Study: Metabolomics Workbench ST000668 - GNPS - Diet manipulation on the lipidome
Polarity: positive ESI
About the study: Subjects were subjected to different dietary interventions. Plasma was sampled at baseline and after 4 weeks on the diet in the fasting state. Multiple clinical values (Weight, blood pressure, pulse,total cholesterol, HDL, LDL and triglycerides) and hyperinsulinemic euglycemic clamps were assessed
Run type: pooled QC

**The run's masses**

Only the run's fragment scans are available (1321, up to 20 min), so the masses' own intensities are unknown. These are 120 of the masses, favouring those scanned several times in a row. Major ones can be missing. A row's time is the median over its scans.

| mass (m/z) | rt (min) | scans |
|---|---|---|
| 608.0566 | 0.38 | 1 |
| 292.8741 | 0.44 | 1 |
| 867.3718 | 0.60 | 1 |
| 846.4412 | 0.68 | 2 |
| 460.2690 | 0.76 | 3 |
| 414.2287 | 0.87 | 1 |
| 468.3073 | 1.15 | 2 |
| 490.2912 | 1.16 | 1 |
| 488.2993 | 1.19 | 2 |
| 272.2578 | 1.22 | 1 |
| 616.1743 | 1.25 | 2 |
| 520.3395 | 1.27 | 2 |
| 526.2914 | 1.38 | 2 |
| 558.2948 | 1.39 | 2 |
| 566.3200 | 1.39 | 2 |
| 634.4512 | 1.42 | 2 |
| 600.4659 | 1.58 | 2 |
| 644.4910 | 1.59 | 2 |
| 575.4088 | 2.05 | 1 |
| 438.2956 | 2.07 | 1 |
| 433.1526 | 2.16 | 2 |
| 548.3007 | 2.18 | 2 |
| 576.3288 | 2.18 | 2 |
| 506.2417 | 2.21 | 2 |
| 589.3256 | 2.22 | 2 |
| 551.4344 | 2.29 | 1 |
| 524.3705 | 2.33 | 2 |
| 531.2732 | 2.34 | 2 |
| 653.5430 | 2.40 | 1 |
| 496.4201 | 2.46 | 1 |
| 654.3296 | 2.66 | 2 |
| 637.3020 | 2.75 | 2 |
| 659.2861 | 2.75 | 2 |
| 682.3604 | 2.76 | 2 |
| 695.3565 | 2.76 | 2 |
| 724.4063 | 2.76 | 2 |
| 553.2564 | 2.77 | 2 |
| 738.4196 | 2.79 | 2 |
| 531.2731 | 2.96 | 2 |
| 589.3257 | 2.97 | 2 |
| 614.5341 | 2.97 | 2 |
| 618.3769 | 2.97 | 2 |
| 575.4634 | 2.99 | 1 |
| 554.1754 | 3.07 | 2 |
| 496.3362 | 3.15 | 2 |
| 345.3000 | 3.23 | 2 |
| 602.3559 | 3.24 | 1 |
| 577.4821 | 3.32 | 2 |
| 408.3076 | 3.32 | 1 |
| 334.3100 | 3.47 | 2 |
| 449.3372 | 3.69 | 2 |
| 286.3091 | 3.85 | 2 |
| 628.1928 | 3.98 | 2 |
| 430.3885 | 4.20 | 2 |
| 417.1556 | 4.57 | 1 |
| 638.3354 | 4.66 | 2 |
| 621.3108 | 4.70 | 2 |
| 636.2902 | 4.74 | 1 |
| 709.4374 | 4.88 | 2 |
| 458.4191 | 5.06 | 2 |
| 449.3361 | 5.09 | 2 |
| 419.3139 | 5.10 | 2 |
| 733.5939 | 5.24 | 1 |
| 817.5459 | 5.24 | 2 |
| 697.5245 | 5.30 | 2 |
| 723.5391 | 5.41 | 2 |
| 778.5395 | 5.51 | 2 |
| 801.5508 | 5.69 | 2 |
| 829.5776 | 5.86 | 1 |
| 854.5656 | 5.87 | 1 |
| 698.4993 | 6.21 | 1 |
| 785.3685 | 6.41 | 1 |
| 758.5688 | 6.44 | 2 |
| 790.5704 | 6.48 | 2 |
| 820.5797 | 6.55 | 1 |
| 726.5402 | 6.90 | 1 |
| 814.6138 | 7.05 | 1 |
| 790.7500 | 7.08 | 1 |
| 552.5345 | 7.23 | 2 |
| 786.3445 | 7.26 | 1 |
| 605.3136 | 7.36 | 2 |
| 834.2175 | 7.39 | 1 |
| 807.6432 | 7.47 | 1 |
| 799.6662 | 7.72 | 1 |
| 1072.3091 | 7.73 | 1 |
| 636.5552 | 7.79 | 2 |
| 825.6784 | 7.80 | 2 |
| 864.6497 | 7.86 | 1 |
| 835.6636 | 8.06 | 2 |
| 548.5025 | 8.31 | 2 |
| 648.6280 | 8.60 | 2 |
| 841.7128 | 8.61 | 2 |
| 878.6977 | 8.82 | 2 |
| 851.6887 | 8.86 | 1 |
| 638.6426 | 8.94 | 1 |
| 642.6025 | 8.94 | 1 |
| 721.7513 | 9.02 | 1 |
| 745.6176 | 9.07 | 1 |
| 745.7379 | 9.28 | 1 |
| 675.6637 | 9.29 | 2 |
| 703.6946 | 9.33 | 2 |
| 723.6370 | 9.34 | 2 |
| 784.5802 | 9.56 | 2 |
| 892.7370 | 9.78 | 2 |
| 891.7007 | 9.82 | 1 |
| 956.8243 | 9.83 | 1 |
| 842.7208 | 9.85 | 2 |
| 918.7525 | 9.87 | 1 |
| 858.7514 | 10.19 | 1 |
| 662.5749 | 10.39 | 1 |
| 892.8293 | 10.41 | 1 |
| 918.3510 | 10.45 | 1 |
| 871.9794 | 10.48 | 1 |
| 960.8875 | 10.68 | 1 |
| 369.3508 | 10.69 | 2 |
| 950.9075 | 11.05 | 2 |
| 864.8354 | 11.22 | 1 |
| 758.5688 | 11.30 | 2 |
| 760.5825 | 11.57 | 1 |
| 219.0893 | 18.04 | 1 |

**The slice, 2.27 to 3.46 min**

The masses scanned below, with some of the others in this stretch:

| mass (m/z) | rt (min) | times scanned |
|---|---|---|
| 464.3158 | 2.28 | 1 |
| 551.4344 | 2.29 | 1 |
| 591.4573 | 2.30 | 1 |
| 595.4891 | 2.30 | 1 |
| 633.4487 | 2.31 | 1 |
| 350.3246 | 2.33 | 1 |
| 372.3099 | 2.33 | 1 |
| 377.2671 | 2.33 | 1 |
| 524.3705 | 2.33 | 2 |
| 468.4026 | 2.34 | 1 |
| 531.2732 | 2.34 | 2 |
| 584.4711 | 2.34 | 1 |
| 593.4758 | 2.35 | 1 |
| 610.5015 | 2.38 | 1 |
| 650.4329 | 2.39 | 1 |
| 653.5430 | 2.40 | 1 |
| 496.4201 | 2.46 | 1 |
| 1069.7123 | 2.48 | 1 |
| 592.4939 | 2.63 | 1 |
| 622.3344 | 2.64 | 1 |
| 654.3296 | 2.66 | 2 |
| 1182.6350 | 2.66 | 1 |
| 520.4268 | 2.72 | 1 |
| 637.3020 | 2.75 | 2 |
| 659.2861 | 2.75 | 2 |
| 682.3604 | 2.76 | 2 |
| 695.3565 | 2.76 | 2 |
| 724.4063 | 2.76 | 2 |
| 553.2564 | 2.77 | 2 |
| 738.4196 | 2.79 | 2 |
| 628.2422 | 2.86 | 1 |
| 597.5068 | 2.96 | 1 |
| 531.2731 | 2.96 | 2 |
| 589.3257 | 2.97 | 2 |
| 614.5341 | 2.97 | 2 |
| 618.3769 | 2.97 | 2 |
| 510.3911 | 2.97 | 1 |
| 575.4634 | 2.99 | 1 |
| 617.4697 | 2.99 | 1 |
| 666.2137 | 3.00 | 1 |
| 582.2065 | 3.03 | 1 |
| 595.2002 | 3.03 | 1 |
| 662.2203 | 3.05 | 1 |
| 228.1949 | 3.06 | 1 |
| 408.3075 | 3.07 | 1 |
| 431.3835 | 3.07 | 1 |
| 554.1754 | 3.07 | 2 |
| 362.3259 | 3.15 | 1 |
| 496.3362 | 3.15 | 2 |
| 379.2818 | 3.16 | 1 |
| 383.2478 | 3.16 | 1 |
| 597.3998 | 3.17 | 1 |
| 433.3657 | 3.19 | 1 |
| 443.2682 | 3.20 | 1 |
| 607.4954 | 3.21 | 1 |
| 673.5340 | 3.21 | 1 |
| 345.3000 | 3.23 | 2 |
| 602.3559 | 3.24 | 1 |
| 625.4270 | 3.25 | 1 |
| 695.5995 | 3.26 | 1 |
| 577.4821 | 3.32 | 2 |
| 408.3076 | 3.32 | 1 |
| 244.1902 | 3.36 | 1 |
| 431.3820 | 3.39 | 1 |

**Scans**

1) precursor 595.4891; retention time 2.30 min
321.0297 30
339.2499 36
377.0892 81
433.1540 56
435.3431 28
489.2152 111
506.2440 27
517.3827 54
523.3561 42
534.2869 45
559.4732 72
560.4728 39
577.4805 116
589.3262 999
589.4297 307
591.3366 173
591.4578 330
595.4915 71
Best ion formula, uncertain: C36H67O6+. This ion alone may not settle the call. Much of the strong signal is not assigned to this ion.

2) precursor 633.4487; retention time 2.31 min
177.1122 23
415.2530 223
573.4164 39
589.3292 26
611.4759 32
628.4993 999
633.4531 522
Best ion formula, uncertain: C32H66NaO10+. This ion alone may not settle the call. Much of the strong signal is not assigned to this ion.

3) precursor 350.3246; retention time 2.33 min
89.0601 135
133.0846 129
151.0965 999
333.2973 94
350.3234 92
Tentatively 2-[2-(2-tridecoxyethoxy)ethoxy]ethanol, CCCCCCCCCCCCCOCCOCCOCCO or a related isomer (C19H40O4, [M+NH4]+). (p = 0.51). Class: Organooxygen compounds.
Assigned peaks: 151.0965 C6H15O4+; 333.2973 C19H41O4+; 350.3234 C19H44NO4+ (precursor)

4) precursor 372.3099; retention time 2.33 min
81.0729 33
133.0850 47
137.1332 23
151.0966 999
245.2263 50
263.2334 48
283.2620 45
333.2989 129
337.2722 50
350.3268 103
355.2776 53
Best ion formula, uncertain: C19H43NNaO4+. This ion alone may not settle the call. (p = 0.85).
Assigned peaks: 151.0966 C6H15O4+; 245.2263 C18H29+; 283.2620 C18H35O2+; 333.2989 C19H41O4+

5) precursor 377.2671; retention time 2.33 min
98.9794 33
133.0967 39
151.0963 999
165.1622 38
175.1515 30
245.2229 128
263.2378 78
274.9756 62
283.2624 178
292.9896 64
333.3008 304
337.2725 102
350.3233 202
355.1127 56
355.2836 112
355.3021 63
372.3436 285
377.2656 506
Tentatively the lipid MG 18:2 (C21H38O4, [M+Na]+). This ion alone may not settle the call. (p = 0.51).
Assigned peaks: 151.0963 C6H15O4+; 263.2378 C18H31O+; 283.2624 C18H35O2+; 377.2656 C21H38NaO4+ (precursor)

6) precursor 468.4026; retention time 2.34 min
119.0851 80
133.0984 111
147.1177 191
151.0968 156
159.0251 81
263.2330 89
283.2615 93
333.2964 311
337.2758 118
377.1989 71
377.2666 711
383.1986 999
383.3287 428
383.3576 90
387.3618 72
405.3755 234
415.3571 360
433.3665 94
Best ion formula, uncertain: C28H54NO4+. Much of the strong signal is not assigned to this ion.

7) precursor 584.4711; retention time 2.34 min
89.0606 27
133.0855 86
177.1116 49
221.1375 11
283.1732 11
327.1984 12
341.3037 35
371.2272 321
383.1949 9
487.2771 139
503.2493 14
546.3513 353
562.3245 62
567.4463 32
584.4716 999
Ion formula C30H66NO9+; adduct and structure open.

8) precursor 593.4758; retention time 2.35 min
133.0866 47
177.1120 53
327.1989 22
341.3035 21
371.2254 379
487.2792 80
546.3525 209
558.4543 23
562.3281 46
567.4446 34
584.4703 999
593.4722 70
Best ion formula, uncertain: C36H65O6+. This ion alone may not settle the call. Much of the strong signal is not assigned to this ion.

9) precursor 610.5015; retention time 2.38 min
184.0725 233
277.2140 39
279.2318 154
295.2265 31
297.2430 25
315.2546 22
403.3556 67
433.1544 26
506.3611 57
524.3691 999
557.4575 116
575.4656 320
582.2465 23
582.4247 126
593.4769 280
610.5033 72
Best ion formula, uncertain: C36H68NO6+. Much of the strong signal is not assigned to this ion.

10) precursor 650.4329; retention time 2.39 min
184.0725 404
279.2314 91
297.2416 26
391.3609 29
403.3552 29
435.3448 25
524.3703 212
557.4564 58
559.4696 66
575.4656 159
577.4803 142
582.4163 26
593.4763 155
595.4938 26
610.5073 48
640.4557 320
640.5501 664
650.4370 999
Best ion formula, uncertain: C33H65NO9P+. This scan alone may not settle the call.

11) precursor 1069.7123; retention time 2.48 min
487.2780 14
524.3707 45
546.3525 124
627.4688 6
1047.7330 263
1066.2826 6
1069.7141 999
Best ion formula, uncertain: C52H108N2NaO14P2+.

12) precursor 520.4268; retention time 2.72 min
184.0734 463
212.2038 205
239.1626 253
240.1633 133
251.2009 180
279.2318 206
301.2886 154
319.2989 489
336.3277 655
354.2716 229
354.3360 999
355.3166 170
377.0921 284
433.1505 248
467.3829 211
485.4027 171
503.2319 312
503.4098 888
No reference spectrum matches. No confident formula.

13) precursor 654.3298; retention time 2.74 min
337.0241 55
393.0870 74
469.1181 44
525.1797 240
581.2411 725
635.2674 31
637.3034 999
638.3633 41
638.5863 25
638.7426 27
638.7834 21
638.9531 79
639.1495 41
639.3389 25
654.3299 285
[M+NH4]+ of C33H50O8P2; best candidate, uncertain: CC(C)(C)c1ccc(OP2(=O)OCC3(CO2)COP(=O)(Oc2ccc(C(C)(C)C)cc2C(C)(C)C)OC3)c(C(C)(C)C)c1. (p = 0.63).
Assigned peaks: 393.0870 C15H23O8P2+; 469.1181 C21H27O8P2+; 525.1797 C25H35O8P2+; 581.2411 C29H43O8P2+; 637.3034 C33H51O8P2+; 654.3299 C33H54NO8P2+ (precursor)
Ranked candidates for C33H50O8P2 [M+NH4]+: CC(C)(C)c1ccc(OP2(=O)OCC3(CO2)COP(=O)(Oc2ccc(C(C)(C)C)cc2C(C)(C)C)OC3)c(C(C)(C)C)c1 0.63; other 0.37

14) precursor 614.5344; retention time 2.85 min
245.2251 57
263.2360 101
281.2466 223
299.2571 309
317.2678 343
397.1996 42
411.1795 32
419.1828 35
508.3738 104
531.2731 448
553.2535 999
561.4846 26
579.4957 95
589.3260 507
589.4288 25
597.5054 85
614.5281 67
Best ion formula, uncertain: C36H72NO6+. Much of the strong signal is not assigned to this ion.

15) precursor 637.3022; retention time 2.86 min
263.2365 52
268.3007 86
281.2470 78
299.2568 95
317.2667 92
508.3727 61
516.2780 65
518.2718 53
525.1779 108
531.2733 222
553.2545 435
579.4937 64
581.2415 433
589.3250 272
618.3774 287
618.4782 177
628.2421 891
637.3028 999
Best ion formula, uncertain: C33H51O8P2+. This ion alone may not settle the call.

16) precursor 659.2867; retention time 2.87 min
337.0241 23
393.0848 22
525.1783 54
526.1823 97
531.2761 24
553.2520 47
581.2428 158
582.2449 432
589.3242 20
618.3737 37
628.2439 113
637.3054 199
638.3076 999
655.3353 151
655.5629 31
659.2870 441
Best ion formula, uncertain: C33H50NaO8P2+. This ion alone may not settle the call. Much of the strong signal is not assigned to this ion.

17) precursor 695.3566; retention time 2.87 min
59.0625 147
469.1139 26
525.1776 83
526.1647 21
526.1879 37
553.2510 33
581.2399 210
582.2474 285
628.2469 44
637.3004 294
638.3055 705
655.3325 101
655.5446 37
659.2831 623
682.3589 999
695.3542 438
Best ion formula, uncertain: C35H57N2O8P2+. This ion alone may not settle the call.

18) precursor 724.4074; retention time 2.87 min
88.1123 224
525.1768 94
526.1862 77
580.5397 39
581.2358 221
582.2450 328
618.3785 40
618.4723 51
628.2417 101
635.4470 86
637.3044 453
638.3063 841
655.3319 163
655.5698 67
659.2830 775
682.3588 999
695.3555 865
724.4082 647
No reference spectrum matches. No confident formula. Losses from the precursor: C3H6 to 682.3588. Fragments with one fitting formula: 88.1123 C5H14N+.

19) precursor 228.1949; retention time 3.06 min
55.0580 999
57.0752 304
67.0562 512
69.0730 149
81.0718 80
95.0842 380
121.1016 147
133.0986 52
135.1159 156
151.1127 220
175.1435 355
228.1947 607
Ion formula C13H26NO2+; adduct and structure open. Much of the strong signal is not assigned to this ion.

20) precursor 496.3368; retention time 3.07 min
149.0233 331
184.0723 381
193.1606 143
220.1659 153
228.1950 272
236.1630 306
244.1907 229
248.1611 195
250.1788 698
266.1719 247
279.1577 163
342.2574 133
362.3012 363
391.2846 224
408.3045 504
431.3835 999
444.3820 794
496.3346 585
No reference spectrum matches. No confident formula.

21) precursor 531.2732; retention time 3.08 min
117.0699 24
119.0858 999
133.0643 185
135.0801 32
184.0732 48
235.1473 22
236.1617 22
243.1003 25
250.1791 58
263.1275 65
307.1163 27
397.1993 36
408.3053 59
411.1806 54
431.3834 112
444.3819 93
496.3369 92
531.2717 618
Best ion formula, uncertain: C33H39O6+. This ion alone may not settle the call. (p = 0.73).
Assigned peaks: 119.0858 C9H11+; 133.0643 C9H9O+; 263.1275 C15H19O4+; 411.1806 C24H27O6+; 531.2717 C33H39O6+ (precursor)

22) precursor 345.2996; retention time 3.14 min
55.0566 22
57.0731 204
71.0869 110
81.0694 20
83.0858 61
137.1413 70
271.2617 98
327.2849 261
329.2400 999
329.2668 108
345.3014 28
Ion formula C20H41O4+; adduct and structure open. This scan alone may not settle the call. Much of the strong signal is not assigned to this ion.

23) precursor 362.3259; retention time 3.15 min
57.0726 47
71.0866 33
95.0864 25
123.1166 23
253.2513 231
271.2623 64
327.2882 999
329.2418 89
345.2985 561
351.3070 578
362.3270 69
Likely the lipid MG 17:0 (C20H40O4, [M+NH4]+). (p = 0.80).
Assigned peaks: 253.2513 C17H33O+; 271.2623 C17H35O2+; 327.2882 C20H39O3+; 345.2985 C20H41O4+; 362.3270 C20H44NO4+ (precursor)

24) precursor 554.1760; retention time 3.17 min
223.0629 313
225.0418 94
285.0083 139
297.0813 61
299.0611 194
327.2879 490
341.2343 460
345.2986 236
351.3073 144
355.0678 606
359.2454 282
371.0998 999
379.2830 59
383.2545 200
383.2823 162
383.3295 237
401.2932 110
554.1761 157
Likely siloxane background ion. (p = 0.51)

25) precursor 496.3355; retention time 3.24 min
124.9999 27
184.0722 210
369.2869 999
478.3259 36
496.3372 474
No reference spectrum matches. Tentative formulas, best first: C24H51NO7P+, score 0.29.

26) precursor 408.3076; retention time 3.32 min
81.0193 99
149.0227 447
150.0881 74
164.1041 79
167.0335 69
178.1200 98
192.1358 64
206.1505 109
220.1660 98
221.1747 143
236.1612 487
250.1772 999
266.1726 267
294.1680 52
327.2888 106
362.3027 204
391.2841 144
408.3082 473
Best ion formula, uncertain: C24H42NO4+. This scan alone may not settle the call.

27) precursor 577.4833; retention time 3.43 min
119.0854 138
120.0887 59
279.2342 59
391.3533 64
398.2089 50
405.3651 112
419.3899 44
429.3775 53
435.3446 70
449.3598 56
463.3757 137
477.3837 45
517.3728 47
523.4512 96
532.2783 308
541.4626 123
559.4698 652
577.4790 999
Best ion formula, uncertain: C36H65O5+. This scan alone may not settle the call. (p = 0.74).
Assigned peaks: 119.0854 C9H11+; 419.3899 C28H51O2+; 435.3446 C27H47O4+; 449.3598 C28H49O4+; 463.3757 C29H51O4+; 523.4512 C36H59O2+; 541.4626 C36H61O3+; 559.4698 C36H63O4+; 577.4790 C36H65O5+ (precursor)

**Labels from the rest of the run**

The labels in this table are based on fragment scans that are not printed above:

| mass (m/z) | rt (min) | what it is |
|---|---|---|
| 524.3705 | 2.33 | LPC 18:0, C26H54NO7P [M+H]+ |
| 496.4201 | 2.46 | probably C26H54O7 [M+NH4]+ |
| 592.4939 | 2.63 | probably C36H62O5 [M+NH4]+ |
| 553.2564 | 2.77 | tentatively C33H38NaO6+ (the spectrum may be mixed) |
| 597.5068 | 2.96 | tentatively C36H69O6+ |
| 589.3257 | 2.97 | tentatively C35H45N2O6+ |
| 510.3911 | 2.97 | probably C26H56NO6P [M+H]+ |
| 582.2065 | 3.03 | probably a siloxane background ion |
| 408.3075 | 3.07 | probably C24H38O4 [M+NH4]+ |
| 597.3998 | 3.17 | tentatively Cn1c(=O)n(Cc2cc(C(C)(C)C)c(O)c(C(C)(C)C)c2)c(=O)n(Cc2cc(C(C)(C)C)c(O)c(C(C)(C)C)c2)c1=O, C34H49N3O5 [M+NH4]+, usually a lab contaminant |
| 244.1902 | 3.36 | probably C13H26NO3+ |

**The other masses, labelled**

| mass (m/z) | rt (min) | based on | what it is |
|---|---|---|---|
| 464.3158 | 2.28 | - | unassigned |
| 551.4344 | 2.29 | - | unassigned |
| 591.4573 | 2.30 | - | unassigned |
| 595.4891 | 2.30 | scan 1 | tentatively C36H67O6+ (the spectrum may be mixed) |
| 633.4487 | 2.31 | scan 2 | tentatively C32H66NaO10+ (the spectrum may be mixed) |
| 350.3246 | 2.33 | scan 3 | tentatively 2-[2-(2-tridecoxyethoxy)ethoxy]ethanol or an isomer, C19H40O4 [M+NH4]+, usually a lab contaminant |
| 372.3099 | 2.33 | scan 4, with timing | tentatively C19H43NNaO4+, though it may just be [M+NH4]+ of the molecule that gives 377.2671 (tentatively MG 18:2) |
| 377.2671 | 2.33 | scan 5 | tentatively MG 18:2, C21H38O4 [M+Na]+ |
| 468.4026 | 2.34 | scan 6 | tentatively C28H54NO4+ (the spectrum may be mixed) |
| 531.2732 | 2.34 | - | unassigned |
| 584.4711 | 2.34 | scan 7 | probably C30H66NO9+ |
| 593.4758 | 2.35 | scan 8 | tentatively C36H65O6+ (the spectrum may be mixed) |
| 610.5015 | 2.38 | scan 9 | tentatively C36H68NO6+ (the spectrum may be mixed) |
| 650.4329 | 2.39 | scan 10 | tentatively C33H65NO9P+ |
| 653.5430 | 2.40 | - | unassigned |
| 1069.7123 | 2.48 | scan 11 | tentatively C52H108N2NaO14P2+ |
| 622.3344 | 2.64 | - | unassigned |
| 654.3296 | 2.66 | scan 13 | tentatively CC(C)(C)c1ccc(OP2(=O)OCC3(CO2)COP(=O)(Oc2ccc(C(C)(C)C)cc2C(C)(C)C)OC3)c(C(C)(C)C)c1, C33H50O8P2 [M+NH4]+, usually a lab contaminant |
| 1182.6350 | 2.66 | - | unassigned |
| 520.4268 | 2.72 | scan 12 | unassigned |
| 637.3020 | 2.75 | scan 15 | tentatively C33H51O8P2+ |
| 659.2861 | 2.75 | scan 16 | tentatively C33H50NaO8P2+ (the spectrum may be mixed) |
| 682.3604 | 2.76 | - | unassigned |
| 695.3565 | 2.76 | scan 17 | tentatively C35H57N2O8P2+ |
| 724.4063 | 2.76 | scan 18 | unassigned |
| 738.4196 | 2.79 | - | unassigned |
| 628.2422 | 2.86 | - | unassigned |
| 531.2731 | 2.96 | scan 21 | tentatively C33H39O6+ |
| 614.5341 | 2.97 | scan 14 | tentatively C36H72NO6+ (the spectrum may be mixed) |
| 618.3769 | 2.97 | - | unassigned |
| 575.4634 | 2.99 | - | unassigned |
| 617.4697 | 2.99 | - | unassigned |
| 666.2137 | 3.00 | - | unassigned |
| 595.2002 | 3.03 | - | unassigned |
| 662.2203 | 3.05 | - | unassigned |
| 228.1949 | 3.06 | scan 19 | probably C13H26NO2+ (the spectrum may be mixed) |
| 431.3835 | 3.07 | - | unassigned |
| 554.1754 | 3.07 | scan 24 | probably a siloxane background ion |
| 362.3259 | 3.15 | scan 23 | likely MG 17:0, C20H40O4 [M+NH4]+ |
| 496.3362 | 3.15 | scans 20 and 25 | unassigned |
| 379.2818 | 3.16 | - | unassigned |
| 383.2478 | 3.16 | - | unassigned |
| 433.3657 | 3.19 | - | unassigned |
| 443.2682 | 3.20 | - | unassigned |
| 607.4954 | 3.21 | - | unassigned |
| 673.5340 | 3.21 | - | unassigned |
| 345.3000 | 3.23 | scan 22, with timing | probably [M+H]+ of the molecule that gives 362.3259 (likely MG 17:0) |
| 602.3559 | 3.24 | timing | probably [M+Na]+ of the molecule that gives 597.3998 (C34H49N3O5), usually a lab contaminant |
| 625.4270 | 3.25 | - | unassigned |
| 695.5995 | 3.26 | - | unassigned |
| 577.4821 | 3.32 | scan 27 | tentatively C36H65O5+ |
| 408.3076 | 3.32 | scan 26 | tentatively C24H42NO4+ |
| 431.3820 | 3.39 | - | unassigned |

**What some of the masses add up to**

- At 3.15 min, 2 masses probably come from one molecule, likely MG 17:0 (C20H40O4): 362.3259 [M+NH4]+ and 345.3000 [M+H]+.
- At 3.17 min, 2 masses probably come from one molecule, tentatively Cn1c(=O)n(Cc2cc(C(C)(C)C)c(O)c(C(C)(C)C)c2)c(=O)n(Cc2cc(C(C)(C)C)c(O)c(C(C)(C)C)c2)c1=O (C34H49N3O5), usually a lab contaminant: 597.3998 [M+NH4]+ and 602.3559 [M+Na]+.